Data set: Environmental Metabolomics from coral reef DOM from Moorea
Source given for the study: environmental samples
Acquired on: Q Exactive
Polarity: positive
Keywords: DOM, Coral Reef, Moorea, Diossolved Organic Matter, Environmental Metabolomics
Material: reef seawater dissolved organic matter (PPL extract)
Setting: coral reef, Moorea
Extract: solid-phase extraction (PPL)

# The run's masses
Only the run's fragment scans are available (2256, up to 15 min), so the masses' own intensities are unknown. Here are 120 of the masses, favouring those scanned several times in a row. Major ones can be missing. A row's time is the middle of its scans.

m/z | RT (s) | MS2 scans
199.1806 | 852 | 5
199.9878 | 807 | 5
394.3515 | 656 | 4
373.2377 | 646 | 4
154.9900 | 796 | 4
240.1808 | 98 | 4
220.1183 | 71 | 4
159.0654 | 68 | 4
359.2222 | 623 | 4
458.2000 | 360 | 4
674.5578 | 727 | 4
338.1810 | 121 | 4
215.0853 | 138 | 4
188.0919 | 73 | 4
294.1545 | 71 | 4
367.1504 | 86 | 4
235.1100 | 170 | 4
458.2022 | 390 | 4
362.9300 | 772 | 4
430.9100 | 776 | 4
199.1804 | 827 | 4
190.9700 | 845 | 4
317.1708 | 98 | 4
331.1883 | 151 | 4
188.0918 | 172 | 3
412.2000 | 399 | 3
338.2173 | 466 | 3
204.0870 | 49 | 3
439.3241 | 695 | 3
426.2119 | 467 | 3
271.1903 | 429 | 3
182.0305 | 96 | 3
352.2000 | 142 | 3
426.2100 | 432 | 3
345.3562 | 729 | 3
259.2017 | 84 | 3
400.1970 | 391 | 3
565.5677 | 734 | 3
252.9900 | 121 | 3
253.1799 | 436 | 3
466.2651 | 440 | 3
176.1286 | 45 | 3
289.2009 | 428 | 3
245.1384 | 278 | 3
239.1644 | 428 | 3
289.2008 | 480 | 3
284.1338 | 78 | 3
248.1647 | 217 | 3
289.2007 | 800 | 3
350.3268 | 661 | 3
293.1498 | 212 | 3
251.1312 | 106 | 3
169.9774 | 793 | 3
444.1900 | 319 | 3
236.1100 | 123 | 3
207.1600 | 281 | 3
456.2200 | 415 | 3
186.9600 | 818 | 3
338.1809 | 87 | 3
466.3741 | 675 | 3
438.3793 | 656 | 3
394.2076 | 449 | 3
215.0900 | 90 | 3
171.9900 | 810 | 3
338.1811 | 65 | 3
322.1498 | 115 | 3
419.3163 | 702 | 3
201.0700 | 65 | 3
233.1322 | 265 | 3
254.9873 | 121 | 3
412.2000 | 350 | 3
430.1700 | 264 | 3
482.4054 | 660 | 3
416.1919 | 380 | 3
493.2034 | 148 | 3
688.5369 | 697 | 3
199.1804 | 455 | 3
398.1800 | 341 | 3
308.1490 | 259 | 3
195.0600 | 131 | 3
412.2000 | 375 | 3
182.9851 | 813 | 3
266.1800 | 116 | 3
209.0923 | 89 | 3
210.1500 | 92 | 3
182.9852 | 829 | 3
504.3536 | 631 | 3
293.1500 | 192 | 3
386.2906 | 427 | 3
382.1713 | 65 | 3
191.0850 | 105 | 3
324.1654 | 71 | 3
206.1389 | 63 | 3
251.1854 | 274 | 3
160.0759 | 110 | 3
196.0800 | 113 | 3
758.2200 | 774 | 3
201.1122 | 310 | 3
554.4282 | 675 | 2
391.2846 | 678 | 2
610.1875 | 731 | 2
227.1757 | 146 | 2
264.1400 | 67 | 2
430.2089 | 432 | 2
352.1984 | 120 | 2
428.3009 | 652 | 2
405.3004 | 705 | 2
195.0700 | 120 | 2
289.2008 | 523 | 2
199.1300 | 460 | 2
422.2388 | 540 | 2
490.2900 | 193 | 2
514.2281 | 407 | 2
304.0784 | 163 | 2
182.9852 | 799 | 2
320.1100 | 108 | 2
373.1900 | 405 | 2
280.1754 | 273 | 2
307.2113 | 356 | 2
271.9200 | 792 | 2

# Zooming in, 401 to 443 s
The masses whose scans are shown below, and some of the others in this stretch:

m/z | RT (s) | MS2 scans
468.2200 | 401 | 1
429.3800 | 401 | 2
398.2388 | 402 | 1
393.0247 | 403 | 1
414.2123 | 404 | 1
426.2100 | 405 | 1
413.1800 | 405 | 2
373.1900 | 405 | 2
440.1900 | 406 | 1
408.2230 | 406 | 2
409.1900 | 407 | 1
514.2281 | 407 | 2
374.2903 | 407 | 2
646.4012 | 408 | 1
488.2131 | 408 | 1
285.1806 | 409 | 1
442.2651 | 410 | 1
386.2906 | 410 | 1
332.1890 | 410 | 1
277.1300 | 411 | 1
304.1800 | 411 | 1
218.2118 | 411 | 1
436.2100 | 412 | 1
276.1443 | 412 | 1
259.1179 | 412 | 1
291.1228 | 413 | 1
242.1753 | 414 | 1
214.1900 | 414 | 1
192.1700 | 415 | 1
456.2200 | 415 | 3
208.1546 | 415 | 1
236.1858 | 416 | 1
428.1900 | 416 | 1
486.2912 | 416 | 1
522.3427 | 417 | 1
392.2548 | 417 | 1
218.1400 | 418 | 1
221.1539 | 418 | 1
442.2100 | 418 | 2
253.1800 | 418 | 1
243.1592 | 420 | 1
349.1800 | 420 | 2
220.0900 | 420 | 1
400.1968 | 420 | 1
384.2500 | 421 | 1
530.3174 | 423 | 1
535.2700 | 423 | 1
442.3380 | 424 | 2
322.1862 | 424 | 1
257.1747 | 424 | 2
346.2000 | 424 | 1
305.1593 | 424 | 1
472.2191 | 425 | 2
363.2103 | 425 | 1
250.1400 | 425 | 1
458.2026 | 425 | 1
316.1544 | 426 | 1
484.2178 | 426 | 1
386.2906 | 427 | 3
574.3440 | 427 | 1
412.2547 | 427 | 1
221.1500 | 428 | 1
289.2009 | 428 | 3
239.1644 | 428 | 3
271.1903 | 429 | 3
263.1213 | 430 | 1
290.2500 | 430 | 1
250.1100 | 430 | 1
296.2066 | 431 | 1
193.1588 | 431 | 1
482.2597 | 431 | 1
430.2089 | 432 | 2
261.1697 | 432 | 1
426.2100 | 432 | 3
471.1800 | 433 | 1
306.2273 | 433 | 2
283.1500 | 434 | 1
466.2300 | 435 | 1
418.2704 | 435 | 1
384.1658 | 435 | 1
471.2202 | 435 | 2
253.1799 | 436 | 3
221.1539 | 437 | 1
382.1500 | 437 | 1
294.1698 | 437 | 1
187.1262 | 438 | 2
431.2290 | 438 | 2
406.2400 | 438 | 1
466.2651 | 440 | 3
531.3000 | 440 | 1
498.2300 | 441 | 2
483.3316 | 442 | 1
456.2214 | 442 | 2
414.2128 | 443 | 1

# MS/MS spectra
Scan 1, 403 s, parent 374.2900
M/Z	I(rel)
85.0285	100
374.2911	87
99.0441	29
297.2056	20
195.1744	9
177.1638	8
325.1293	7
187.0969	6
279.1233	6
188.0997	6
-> Level 3: CAR 13:0;O | C20H39NO5 | [M+H]+.
Fragment ions:
  85.0285 C4H5O2+
  99.0441 C5H7O2+
  177.1638 C13H21+
  187.0969 C9H15O4+
  195.1744 C13H23O+
  297.2056 C17H29O4+
  374.2911 C20H40NO5+ (precursor)

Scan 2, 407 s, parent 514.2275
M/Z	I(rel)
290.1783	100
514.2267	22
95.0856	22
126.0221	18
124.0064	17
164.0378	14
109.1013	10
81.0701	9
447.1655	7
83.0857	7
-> Best ion formula, uncertain: C24H36NO11+. A better scan would help confirm this.

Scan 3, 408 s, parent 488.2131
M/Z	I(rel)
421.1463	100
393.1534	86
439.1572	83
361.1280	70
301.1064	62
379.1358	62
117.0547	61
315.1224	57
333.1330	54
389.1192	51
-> Best ion formula, uncertain: C22H34NO11+.
Fragment ions:
  117.0547 C5H9O3+
  361.1280 C19H21O7+
  393.1534 C20H25O8+

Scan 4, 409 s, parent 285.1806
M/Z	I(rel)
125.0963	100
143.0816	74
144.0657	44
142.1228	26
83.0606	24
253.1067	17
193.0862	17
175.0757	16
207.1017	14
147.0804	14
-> Likely formula C14H24N2O4 ([M+H]+, ion C14H25N2O4+).
Fragment ions:
  83.0606 C4H7N2+
  125.0963 C8H13O+
  142.1228 C8H16NO+
  143.0816 C6H11N2O2+
  144.0657 C6H10NO3+
  147.0804 C10H11O+
  175.0757 C11H11O2+
  193.0862 C11H13O3+
  207.1017 C12H15O3+
Structure candidates for C14H24N2O4 [M+H]+, most likely first:
  CCCCCC=CC(=O)NC(CCC(N)=O)C(=O)OC (in silico) (0.10)
  other (0.90)

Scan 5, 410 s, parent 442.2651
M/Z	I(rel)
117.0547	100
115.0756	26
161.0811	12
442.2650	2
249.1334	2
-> Likely formula C19H36O10 ([M+NH4]+, ion C19H40NO10+). Class: Carboxylic acids and derivatives.
Fragment ions:
  115.0756 C6H11O2+
  117.0547 C5H9O3+
  161.0811 C7H13O4+
  442.2650 C19H40NO10+ (precursor)
Structure candidates, most likely first:
  C=COCCOCCOCCOCCOCCOCCOCCOCC(=O)OC as [M+NH4]+ (0.46)
  NCCOCCOCCOCCOCCOCCOCCOCCOCCC(=O)O as [M+H]+ (0.06)
  C=COCCOCCOCCOCCOCCOCCOCCOCCC(=O)O as [M+NH4]+ (0.04)
  COC(=O)COCCOCCOCCOCCOCCOCCOCCOCCN as [M+H]+ (0.04)
  COC(=O)COCCOCCOCCOCCOCCOCC(=O)OC(C)(C)C as [M+NH4]+ (0.03)
  other (0.37)

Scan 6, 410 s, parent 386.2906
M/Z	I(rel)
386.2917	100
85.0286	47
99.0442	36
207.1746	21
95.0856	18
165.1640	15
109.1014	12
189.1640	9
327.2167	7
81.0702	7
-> acylcarnitine; CAR 14:1;O; C21H39NO5; [M+H]+.
Fragment ions:
  81.0702 C6H9+
  85.0286 C4H5O2+
  95.0856 C7H11+
  99.0442 C5H7O2+
  109.1014 C8H13+
  165.1640 C12H21+
  189.1640 C14H21+
  207.1746 C14H23O+
  327.2167 C18H31O5+
  386.2917 C21H40NO5+ (precursor)

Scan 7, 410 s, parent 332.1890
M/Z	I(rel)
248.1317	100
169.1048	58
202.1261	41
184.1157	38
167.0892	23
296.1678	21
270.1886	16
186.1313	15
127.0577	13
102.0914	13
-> Likely formula C16H29NO4S ([M+H]+, ion C16H30NO4S+).
Fragment ions:
  102.0914 C5H12NO+
  127.0577 C7H11S+
  167.0892 C10H15S+
  169.1048 C10H17S+
  184.1157 C10H18NS+
  186.1313 C10H20NS+
  202.1261 C10H20NOS+
  248.1317 C11H22NO3S+
  270.1886 C15H28NOS+
  296.1678 C16H26NO2S+

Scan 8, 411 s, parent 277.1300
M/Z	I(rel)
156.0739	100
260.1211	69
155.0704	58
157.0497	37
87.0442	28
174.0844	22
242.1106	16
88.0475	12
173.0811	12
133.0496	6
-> Best ion formula, uncertain: C12H21O7+. Much of the strong signal is not assigned to this ion.

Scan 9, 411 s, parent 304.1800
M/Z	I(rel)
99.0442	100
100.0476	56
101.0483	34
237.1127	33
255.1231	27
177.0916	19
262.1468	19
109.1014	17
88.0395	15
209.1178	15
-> Small ions: 109.1014 C8H13+, 99.0442 C5H7O2+, 88.0395 C3H6NO2+.

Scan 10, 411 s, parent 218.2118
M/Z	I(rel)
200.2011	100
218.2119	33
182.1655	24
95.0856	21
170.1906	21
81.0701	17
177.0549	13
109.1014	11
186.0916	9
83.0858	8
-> The ion is C12H28NO2+.
Fragment ions:
  81.0701 C6H9+
  83.0858 C6H11+
  95.0856 C7H11+
  109.1014 C8H13+
  170.1906 C11H24N+
  200.2011 C12H26NO+
  218.2119 C12H28NO2+ (precursor)

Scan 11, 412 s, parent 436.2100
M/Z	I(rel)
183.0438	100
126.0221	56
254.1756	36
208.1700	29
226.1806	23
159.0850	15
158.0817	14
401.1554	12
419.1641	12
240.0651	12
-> Small ions: 158.0817 C7H12NO3+.

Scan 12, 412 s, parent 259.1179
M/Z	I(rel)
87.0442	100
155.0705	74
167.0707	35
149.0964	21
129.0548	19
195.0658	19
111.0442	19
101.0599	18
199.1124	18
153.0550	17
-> Likely formula C12H18O6 ([M+H]+, ion C12H19O6+).
Fragment ions:
  87.0442 C4H7O2+
  101.0599 C5H9O2+
  111.0442 C6H7O2+
  129.0548 C6H9O3+
  149.0964 C10H13O+
  153.0550 C8H9O3+
  155.0705 C8H11O3+
  167.0707 C9H11O3+
  195.0658 C10H11O4+

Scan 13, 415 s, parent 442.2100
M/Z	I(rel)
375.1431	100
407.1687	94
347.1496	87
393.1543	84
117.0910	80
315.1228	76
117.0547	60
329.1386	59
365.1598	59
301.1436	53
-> Likely formula C21H28O9 ([M+NH4]+, ion C21H32NO9+).
Fragment ions:
  117.0547 C5H9O3+
  117.0910 C6H13O2+
  301.1436 C18H21O4+
  315.1228 C18H19O5+
  329.1386 C19H21O5+
  347.1496 C19H23O6+
  365.1598 C19H25O7+
  375.1431 C20H23O7+
  393.1543 C20H25O8+
  407.1687 C21H27O8+

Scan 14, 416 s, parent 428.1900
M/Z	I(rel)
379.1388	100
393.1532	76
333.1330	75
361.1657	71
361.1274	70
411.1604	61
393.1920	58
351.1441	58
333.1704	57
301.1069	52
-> The ion is C20H30NO9+.
Fragment ions:
  301.1069 C17H17O5+
  333.1330 C18H21O6+
  333.1704 C19H25O5+
  351.1441 C18H23O7+
  361.1274 C19H21O7+
  379.1388 C19H23O8+
  393.1532 C20H25O8+

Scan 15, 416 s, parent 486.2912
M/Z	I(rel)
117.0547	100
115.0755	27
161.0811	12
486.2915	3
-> Likely formula C21H40O11 ([M+NH4]+, ion C21H44NO11+). Class: Carboxylic acids and derivatives.
Fragment ions:
  115.0755 C6H11O2+
  117.0547 C5H9O3+
  161.0811 C7H13O4+
  486.2915 C21H44NO11+ (precursor)
Structure candidates, most likely first:
  C=COCCOCCOCCOCCOCCOCCOCCOCCOCC(=O)OC as [M+NH4]+ (0.50)
  COC(=O)COCCOCCOCCOCCOCCOCCOCCOCCOCCN as [M+H]+ (0.05)
  other (0.45)

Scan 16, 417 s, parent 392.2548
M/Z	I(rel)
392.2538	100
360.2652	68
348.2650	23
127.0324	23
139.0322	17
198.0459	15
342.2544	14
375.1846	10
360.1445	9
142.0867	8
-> Best ion formula, uncertain: C21H34N3O4+. The call may need more than this one scan.

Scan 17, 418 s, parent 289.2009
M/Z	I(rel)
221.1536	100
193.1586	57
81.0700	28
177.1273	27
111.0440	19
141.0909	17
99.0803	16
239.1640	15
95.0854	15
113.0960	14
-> Likely formula C15H28O5 ([M+H]+, ion C15H29O5+).
Fragment ions:
  81.0700 C6H9+
  95.0854 C7H11+
  99.0803 C6H11O+
  111.0440 C6H7O2+
  113.0960 C7H13O+
  141.0909 C8H13O2+
  177.1273 C12H17O+
  193.1586 C13H21O+
  221.1536 C14H21O2+
  239.1640 C14H23O3+

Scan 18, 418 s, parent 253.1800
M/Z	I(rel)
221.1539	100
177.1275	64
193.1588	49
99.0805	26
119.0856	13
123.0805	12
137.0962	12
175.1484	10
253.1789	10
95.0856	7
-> Likely formula C15H24O3 ([M+H]+, ion C15H25O3+). Class: Fatty Acyls.
Fragment ions:
  95.0856 C7H11+
  99.0805 C6H11O+
  119.0856 C9H11+
  123.0805 C8H11O+
  137.0962 C9H13O+
  175.1484 C13H19+
  177.1275 C12H17O+
  193.1588 C13H21O+
  221.1539 C14H21O2+
  253.1789 C15H25O3+ (precursor)

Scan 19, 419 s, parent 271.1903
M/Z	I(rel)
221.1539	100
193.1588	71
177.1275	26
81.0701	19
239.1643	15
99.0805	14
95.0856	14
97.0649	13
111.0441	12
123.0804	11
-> Comes out with scan 17, and together they fit one molecule, C15H28O5, as [M+H]+ there and [M+H-H2O]+ here. That would make the ion C15H27O4+.
Fragment ions:
  81.0701 C6H9+
  95.0856 C7H11+
  97.0649 C6H9O+
  99.0805 C6H11O+
  111.0441 C6H7O2+
  123.0804 C8H11O+
  177.1275 C12H17O+
  193.1588 C13H21O+
  221.1539 C14H21O2+
  239.1643 C14H23O3+

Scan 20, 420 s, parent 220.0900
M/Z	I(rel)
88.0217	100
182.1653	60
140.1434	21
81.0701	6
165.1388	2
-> Small ions: 81.0701 C6H9+.

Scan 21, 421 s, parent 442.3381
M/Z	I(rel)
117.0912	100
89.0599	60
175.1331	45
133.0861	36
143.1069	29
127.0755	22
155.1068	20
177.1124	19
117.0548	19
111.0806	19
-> Likely formula C21H44O8 ([M+NH4]+, ion C21H48NO8+).
Fragment ions:
  89.0599 C4H9O2+
  111.0806 C7H11O+
  117.0548 C5H9O3+
  117.0912 C6H13O2+
  127.0755 C7H11O2+
  133.0861 C6H13O3+
  143.1069 C8H15O2+
  155.1068 C9H15O2+
  175.1331 C9H19O3+
  177.1124 C8H17O4+

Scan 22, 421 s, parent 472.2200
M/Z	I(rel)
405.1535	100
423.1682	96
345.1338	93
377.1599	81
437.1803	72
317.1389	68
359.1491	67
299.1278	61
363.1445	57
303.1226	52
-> Likely formula C22H30O10 ([M+NH4]+, ion C22H34NO10+).
Fragment ions:
  345.1338 C19H21O6+
  359.1491 C20H23O6+
  363.1445 C19H23O7+
  377.1599 C20H25O7+
  405.1535 C21H25O8+
  437.1803 C22H29O9+

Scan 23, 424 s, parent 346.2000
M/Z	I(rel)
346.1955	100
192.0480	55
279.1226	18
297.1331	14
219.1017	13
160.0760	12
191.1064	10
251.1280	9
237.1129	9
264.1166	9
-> No annotation.

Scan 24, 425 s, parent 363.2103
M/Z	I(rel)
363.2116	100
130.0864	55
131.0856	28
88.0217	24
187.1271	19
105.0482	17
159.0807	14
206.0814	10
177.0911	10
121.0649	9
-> Best ion formula, uncertain: C20H31N2O2S+. A better scan would help confirm this.
Fragment ions:
  88.0217 C3H6NS+
  105.0482 C3H9N2S+
  121.0649 C8H9O+
  130.0864 C6H12NO2+
  131.0856 C10H11+
  159.0807 C11H11O+
  177.0911 C11H13O2+
  187.1271 C9H19N2S+
  363.2116 C20H31N2O2S+ (precursor)

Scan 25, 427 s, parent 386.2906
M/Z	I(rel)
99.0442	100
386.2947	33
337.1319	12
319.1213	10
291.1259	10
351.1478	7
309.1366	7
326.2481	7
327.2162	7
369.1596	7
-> The ion is C21H40NO5+.
Fragment ions:
  99.0442 C5H7O2+
  327.2162 C18H31O5+
  386.2947 C21H40NO5+ (precursor)

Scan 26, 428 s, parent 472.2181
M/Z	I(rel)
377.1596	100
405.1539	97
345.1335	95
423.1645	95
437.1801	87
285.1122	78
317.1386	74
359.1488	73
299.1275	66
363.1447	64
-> The ion is C22H34NO10+.
Fragment ions:
  345.1335 C19H21O6+
  359.1488 C20H23O6+
  363.1447 C19H23O7+
  377.1596 C20H25O7+
  405.1539 C21H25O8+
  423.1645 C21H27O9+
  437.1801 C22H29O9+

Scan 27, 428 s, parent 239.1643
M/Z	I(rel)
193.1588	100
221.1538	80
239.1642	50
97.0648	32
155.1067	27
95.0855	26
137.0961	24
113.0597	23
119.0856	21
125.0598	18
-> The ion is C14H23O3+.
Fragment ions:
  95.0855 C7H11+
  97.0648 C6H9O+
  113.0597 C6H9O2+
  119.0856 C9H11+
  125.0598 C7H9O2+
  137.0961 C9H13O+
  155.1067 C9H15O2+
  193.1588 C13H21O+
  221.1538 C14H21O2+
  239.1642 C14H23O3+ (precursor)

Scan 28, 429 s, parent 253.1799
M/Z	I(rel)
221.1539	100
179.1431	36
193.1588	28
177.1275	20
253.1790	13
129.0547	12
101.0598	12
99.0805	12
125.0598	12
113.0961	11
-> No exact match. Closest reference: Methyl jasmonate, CCC=CCC1C(=O)CCC1CC(=O)OC ([M+H]+ 225.1485), shifted by +28.0313 (+C2H4). Likely C15H24O3, observed as [M+H]+. The link is tentative.
Fragment ions:
  113.0961 C7H13O+
  177.1275 C12H17O+
  179.1431 C12H19O+
  193.1588 C13H21O+
  221.1539 C14H21O2+
  253.1790 C15H25O3+ (precursor)

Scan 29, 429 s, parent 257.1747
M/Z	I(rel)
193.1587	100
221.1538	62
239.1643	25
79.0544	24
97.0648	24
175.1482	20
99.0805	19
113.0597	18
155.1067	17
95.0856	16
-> The ion is C14H25O4+.
Fragment ions:
  79.0544 C6H7+
  95.0856 C7H11+
  97.0648 C6H9O+
  99.0805 C6H11O+
  113.0597 C6H9O2+
  155.1067 C9H15O2+
  175.1482 C13H19+
  193.1587 C13H21O+
  221.1538 C14H21O2+
  239.1643 C14H23O3+

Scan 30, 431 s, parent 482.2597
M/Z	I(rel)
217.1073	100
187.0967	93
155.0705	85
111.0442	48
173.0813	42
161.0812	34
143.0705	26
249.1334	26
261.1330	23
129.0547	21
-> Likely formula C21H36O11 ([M+NH4]+, ion C21H40NO11+).
Fragment ions:
  111.0442 C6H7O2+
  129.0547 C6H9O3+
  143.0705 C7H11O3+
  155.0705 C8H11O3+
  161.0812 C7H13O4+
  173.0813 C8H13O4+
  187.0967 C9H15O4+
  217.1073 C10H17O5+
  249.1334 C11H21O6+
  261.1330 C12H21O6+

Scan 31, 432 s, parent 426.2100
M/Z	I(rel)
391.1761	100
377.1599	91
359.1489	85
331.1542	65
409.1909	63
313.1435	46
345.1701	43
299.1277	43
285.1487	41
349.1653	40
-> Likely formula C21H28O8 ([M+NH4]+, ion C21H32NO8+).
Fragment ions:
  285.1487 C18H21O3+
  299.1277 C18H19O4+
  313.1435 C19H21O4+
  331.1542 C19H23O5+
  345.1701 C20H25O5+
  349.1653 C19H25O6+
  359.1489 C20H23O6+
  377.1599 C20H25O7+
  391.1761 C21H27O7+

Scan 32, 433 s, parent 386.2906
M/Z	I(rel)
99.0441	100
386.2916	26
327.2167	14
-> The ion is C21H40NO5+.
Fragment ions:
  99.0441 C5H7O2+
  327.2167 C18H31O5+
  386.2916 C21H40NO5+ (precursor)

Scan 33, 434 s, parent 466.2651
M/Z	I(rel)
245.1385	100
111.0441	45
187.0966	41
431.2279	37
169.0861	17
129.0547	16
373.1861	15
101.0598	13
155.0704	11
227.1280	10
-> Likely formula C21H36O10 ([M+NH4]+, ion C21H40NO10+).
Fragment ions:
  101.0598 C5H9O2+
  111.0441 C6H7O2+
  129.0547 C6H9O3+
  155.0704 C8H11O3+
  169.0861 C9H13O3+
  187.0966 C9H15O4+
  227.1280 C12H19O4+
  245.1385 C12H21O5+
  373.1861 C18H29O8+
  431.2279 C21H35O9+

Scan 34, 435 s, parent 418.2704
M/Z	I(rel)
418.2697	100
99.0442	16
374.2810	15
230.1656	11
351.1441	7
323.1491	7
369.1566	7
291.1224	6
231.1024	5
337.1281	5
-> Candidate ion formulas, none certain: C23H36N3O4+ 0.11. Neutral losses: CO2 to 374.2810. Small ions: 99.0442 C5H7O2+.

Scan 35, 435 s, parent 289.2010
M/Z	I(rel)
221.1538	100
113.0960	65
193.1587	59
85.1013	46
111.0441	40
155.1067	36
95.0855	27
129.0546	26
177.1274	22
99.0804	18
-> Likely formula C15H28O5 ([M+H]+, ion C15H29O5+).
Fragment ions:
  85.1013 C6H13+
  95.0855 C7H11+
  99.0804 C6H11O+
  111.0441 C6H7O2+
  113.0960 C7H13O+
  129.0546 C6H9O3+
  155.1067 C9H15O2+
  177.1274 C12H17O+
  193.1587 C13H21O+
  221.1538 C14H21O2+

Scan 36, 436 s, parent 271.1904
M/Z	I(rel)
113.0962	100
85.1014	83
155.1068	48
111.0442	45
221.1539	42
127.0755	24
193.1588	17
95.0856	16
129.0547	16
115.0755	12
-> This mass peaks at the same time as that of scan 17, and the two masses fit one molecule, C15H28O5, as [M+H]+ there and [M+H-H2O]+ here. The ion is then C15H27O4+.
Fragment ions:
  85.1014 C6H13+
  95.0856 C7H11+
  111.0442 C6H7O2+
  113.0962 C7H13O+
  115.0755 C6H11O2+
  127.0755 C7H11O2+
  129.0547 C6H9O3+
  155.1068 C9H15O2+
  193.1588 C13H21O+
  221.1539 C14H21O2+

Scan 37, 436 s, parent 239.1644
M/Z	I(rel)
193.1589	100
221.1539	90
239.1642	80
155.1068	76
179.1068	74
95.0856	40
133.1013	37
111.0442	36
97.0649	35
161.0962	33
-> The ion is C14H23O3+.
Fragment ions:
  95.0856 C7H11+
  97.0649 C6H9O+
  111.0442 C6H7O2+
  133.1013 C10H13+
  155.1068 C9H15O2+
  161.0962 C11H13O+
  179.1068 C11H15O2+
  193.1589 C13H21O+
  221.1539 C14H21O2+
  239.1642 C14H23O3+ (precursor)

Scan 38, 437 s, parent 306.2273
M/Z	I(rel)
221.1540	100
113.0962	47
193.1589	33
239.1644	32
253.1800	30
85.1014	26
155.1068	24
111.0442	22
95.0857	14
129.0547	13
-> Likely formula C15H28O5 ([M+NH4]+, ion C15H32NO5+).
Fragment ions:
  85.1014 C6H13+
  95.0857 C7H11+
  111.0442 C6H7O2+
  113.0962 C7H13O+
  129.0547 C6H9O3+
  155.1068 C9H15O2+
  193.1589 C13H21O+
  221.1540 C14H21O2+
  239.1644 C14H23O3+
  253.1800 C15H25O3+

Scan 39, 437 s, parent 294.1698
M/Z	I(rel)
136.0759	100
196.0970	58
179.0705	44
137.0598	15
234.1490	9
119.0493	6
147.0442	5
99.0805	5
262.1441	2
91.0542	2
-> The ion is C16H24NO4+. Class: Carboxylic acids and derivatives.
Fragment ions:
  99.0805 C6H11O+
  119.0493 C8H7O+
  136.0759 C8H10NO+
  137.0598 C8H9O2+
  147.0442 C9H7O2+
  179.0705 C10H11O3+
  196.0970 C10H14NO3+
  234.1490 C14H20NO2+

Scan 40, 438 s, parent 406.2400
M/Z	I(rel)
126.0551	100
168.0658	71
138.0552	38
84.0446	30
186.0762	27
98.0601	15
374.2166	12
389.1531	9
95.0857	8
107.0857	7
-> Candidate ion formulas, none certain: C23H36NO3S+ 0.09. Small ions: 168.0658 C8H10NO3+, 138.0552 C7H8NO2+, 126.0551 C6H8NO2+, 107.0857 C8H11+, 98.0601 C5H8NO+, 95.0857 C7H11+, 84.0446 C4H6NO+. Often a marker: 84.0446 (glutamate or glutamine fragment); isomers are possible.

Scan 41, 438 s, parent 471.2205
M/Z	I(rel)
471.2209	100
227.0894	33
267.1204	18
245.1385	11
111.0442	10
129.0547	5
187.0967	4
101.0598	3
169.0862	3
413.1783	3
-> Comes out with scan 33, and the two masses fit one molecule, C21H36O10, as [M+NH4]+ there and [M+Na]+ here. So this ion is probably C21H36NaO10+.
Fragment ions:
  101.0598 C5H9O2+
  111.0442 C6H7O2+
  129.0547 C6H9O3+
  169.0862 C9H13O3+
  187.0967 C9H15O4+
  227.0894 C9H16NaO5+
  245.1385 C12H21O5+
  267.1204 C12H20NaO5+
  413.1783 C18H30NaO9+
  471.2209 C21H36NaO10+ (precursor)

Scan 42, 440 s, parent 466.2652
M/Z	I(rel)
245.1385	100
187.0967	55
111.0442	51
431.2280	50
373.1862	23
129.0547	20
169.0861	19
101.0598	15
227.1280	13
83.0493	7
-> Likely formula C21H36O10 ([M+NH4]+, ion C21H40NO10+).
Fragment ions:
  83.0493 C5H7O+
  101.0598 C5H9O2+
  111.0442 C6H7O2+
  129.0547 C6H9O3+
  169.0861 C9H13O3+
  187.0967 C9H15O4+
  227.1280 C12H19O4+
  245.1385 C12H21O5+
  373.1862 C18H29O8+
  431.2280 C21H35O9+

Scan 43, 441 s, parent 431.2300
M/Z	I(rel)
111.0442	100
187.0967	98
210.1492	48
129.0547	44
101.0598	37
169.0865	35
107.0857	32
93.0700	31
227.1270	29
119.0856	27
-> Elutes with scan 33, and together they fit one molecule, C21H36O10, as [M+NH4]+ there and [M+H-H2O]+ here. Without that clue: Candidate ion formulas, none certain: C22H31N4O5+ 0.10. Small ions: 169.0865 C9H13O3+, 129.0547 C6H9O3+, 119.0856 C9H11+, 111.0442 C6H7O2+, 107.0857 C8H11+, 101.0598 C5H9O2+, 93.0700 C7H9+.

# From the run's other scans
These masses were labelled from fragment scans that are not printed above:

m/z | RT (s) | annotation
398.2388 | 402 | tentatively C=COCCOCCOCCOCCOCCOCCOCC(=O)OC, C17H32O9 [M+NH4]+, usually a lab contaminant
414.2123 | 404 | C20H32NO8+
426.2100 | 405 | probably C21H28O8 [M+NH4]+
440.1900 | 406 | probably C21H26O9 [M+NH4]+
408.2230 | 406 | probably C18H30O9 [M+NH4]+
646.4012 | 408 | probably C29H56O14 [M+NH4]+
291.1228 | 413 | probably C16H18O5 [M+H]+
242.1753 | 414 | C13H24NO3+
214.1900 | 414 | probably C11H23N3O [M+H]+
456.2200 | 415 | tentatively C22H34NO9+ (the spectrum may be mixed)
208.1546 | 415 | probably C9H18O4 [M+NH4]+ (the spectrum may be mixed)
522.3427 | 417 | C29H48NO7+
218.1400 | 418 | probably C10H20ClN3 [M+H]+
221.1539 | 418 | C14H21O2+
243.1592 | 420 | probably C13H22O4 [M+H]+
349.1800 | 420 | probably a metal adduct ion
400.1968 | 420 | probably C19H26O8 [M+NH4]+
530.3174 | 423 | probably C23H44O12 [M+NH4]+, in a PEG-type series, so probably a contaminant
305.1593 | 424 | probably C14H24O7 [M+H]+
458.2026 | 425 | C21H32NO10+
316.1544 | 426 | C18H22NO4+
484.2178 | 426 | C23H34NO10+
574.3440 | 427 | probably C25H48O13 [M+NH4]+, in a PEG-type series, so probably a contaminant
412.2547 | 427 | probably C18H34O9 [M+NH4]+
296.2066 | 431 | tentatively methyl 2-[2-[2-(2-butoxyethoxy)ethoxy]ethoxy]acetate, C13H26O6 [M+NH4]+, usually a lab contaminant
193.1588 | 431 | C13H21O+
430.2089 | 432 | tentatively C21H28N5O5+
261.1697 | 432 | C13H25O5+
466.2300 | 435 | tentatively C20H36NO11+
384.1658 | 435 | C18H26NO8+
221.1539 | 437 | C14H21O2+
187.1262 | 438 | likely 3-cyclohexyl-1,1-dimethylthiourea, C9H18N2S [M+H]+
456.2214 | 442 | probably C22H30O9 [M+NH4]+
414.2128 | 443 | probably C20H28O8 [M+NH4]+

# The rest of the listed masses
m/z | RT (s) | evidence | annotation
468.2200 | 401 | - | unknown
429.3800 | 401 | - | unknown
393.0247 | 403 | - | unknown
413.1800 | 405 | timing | probably [M+Na]+ of the molecule that gives 408.2230 (C18H30O9)
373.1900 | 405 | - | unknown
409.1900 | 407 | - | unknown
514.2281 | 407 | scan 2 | tentatively C24H36NO11+
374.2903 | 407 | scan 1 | CAR 13:0;O, C20H39NO5 [M+H]+
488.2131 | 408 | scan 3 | tentatively C22H34NO11+
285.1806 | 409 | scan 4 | probably C14H24N2O4 [M+H]+
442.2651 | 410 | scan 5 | probably C19H36O10 [M+NH4]+, in a PEG-type series, so probably a contaminant
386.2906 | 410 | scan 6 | CAR 14:1;O, C21H39NO5 [M+H]+
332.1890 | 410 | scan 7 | probably C16H29NO4S [M+H]+
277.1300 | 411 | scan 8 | tentatively C12H21O7+ (the spectrum may be mixed)
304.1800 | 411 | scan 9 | unknown
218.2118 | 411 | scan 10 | C12H28NO2+
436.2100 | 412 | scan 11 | unknown
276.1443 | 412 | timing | probably [M+NH4]+ of the molecule that gives 259.1179 (C12H18O6)
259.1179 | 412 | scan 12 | probably C12H18O6 [M+H]+
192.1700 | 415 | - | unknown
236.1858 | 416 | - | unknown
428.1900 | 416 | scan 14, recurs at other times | C20H30NO9+ (perhaps background, or a peak's tail)
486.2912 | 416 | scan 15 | probably C21H40O11 [M+NH4]+, in a PEG-type series, so probably a contaminant
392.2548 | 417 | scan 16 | tentatively C21H34N3O4+
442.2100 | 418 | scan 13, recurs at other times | probably C21H28O9 [M+NH4]+ (perhaps background, or a peak's tail)
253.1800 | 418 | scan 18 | probably C15H24O3 [M+H]+
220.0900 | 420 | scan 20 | unknown
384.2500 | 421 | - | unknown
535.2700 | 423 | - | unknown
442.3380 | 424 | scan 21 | probably C21H44O8 [M+NH4]+
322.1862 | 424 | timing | probably [M+NH4]+ of the molecule that gives 305.1593 (C14H24O7)
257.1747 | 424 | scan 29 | C14H25O4+
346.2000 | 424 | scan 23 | unknown
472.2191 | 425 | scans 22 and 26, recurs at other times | probably C22H30O10 [M+NH4]+ (perhaps background, or a peak's tail)
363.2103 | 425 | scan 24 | tentatively C20H31N2O2S+
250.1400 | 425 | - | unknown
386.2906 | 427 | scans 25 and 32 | C21H40NO5+
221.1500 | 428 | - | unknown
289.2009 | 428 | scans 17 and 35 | probably C15H28O5 [M+H]+
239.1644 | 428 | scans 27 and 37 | C14H23O3+
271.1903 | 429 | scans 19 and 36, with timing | probably [M+H-H2O]+ of the molecule that gives 289.2009 (C15H28O5)
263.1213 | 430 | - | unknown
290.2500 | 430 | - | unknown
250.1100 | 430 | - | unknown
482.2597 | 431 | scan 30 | probably C21H36O11 [M+NH4]+
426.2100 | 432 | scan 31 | probably C21H28O8 [M+NH4]+
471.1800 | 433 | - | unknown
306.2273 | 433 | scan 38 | probably C15H28O5 [M+NH4]+
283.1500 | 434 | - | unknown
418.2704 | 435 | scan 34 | unknown
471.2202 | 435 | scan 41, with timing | probably [M+Na]+ of the molecule that gives 466.2651 (C21H36O10)
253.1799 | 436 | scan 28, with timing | probably [M+H-2H2O]+ of the molecule that gives 306.2273 (C15H28O5)
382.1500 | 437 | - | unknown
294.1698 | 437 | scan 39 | C16H24NO4+
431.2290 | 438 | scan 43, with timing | probably [M+H-H2O]+ of the molecule that gives 466.2651 (C21H36O10)
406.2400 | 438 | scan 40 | unknown
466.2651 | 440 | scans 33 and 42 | probably C21H36O10 [M+NH4]+
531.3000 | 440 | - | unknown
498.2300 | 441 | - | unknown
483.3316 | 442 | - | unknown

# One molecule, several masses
- At 406 s, 2 masses probably come from one molecule, C18H30O9: 408.2230 [M+NH4]+ and 413.1800 [M+Na]+.
- At 412 s, 2 masses probably come from one molecule, C12H18O6: 259.1179 [M+H]+ and 276.1443 [M+NH4]+.
- At 424 s, 2 masses probably come from one molecule, C14H24O7: 305.1593 [M+H]+ and 322.1862 [M+NH4]+.
- At 428 s, 2 masses probably come from one molecule, C15H28O5: 289.2009 [M+H]+ and 271.1903 [M+H-H2O]+.
- At 433 s, 2 masses probably come from one molecule, C15H28O5: 306.2273 [M+NH4]+ and 253.1799 [M+H-2H2O]+.
- At 440 s, 3 masses probably come from one molecule, C21H36O10: 466.2651 [M+NH4]+, 471.2202 [M+Na]+ and 431.2290 [M+H-H2O]+.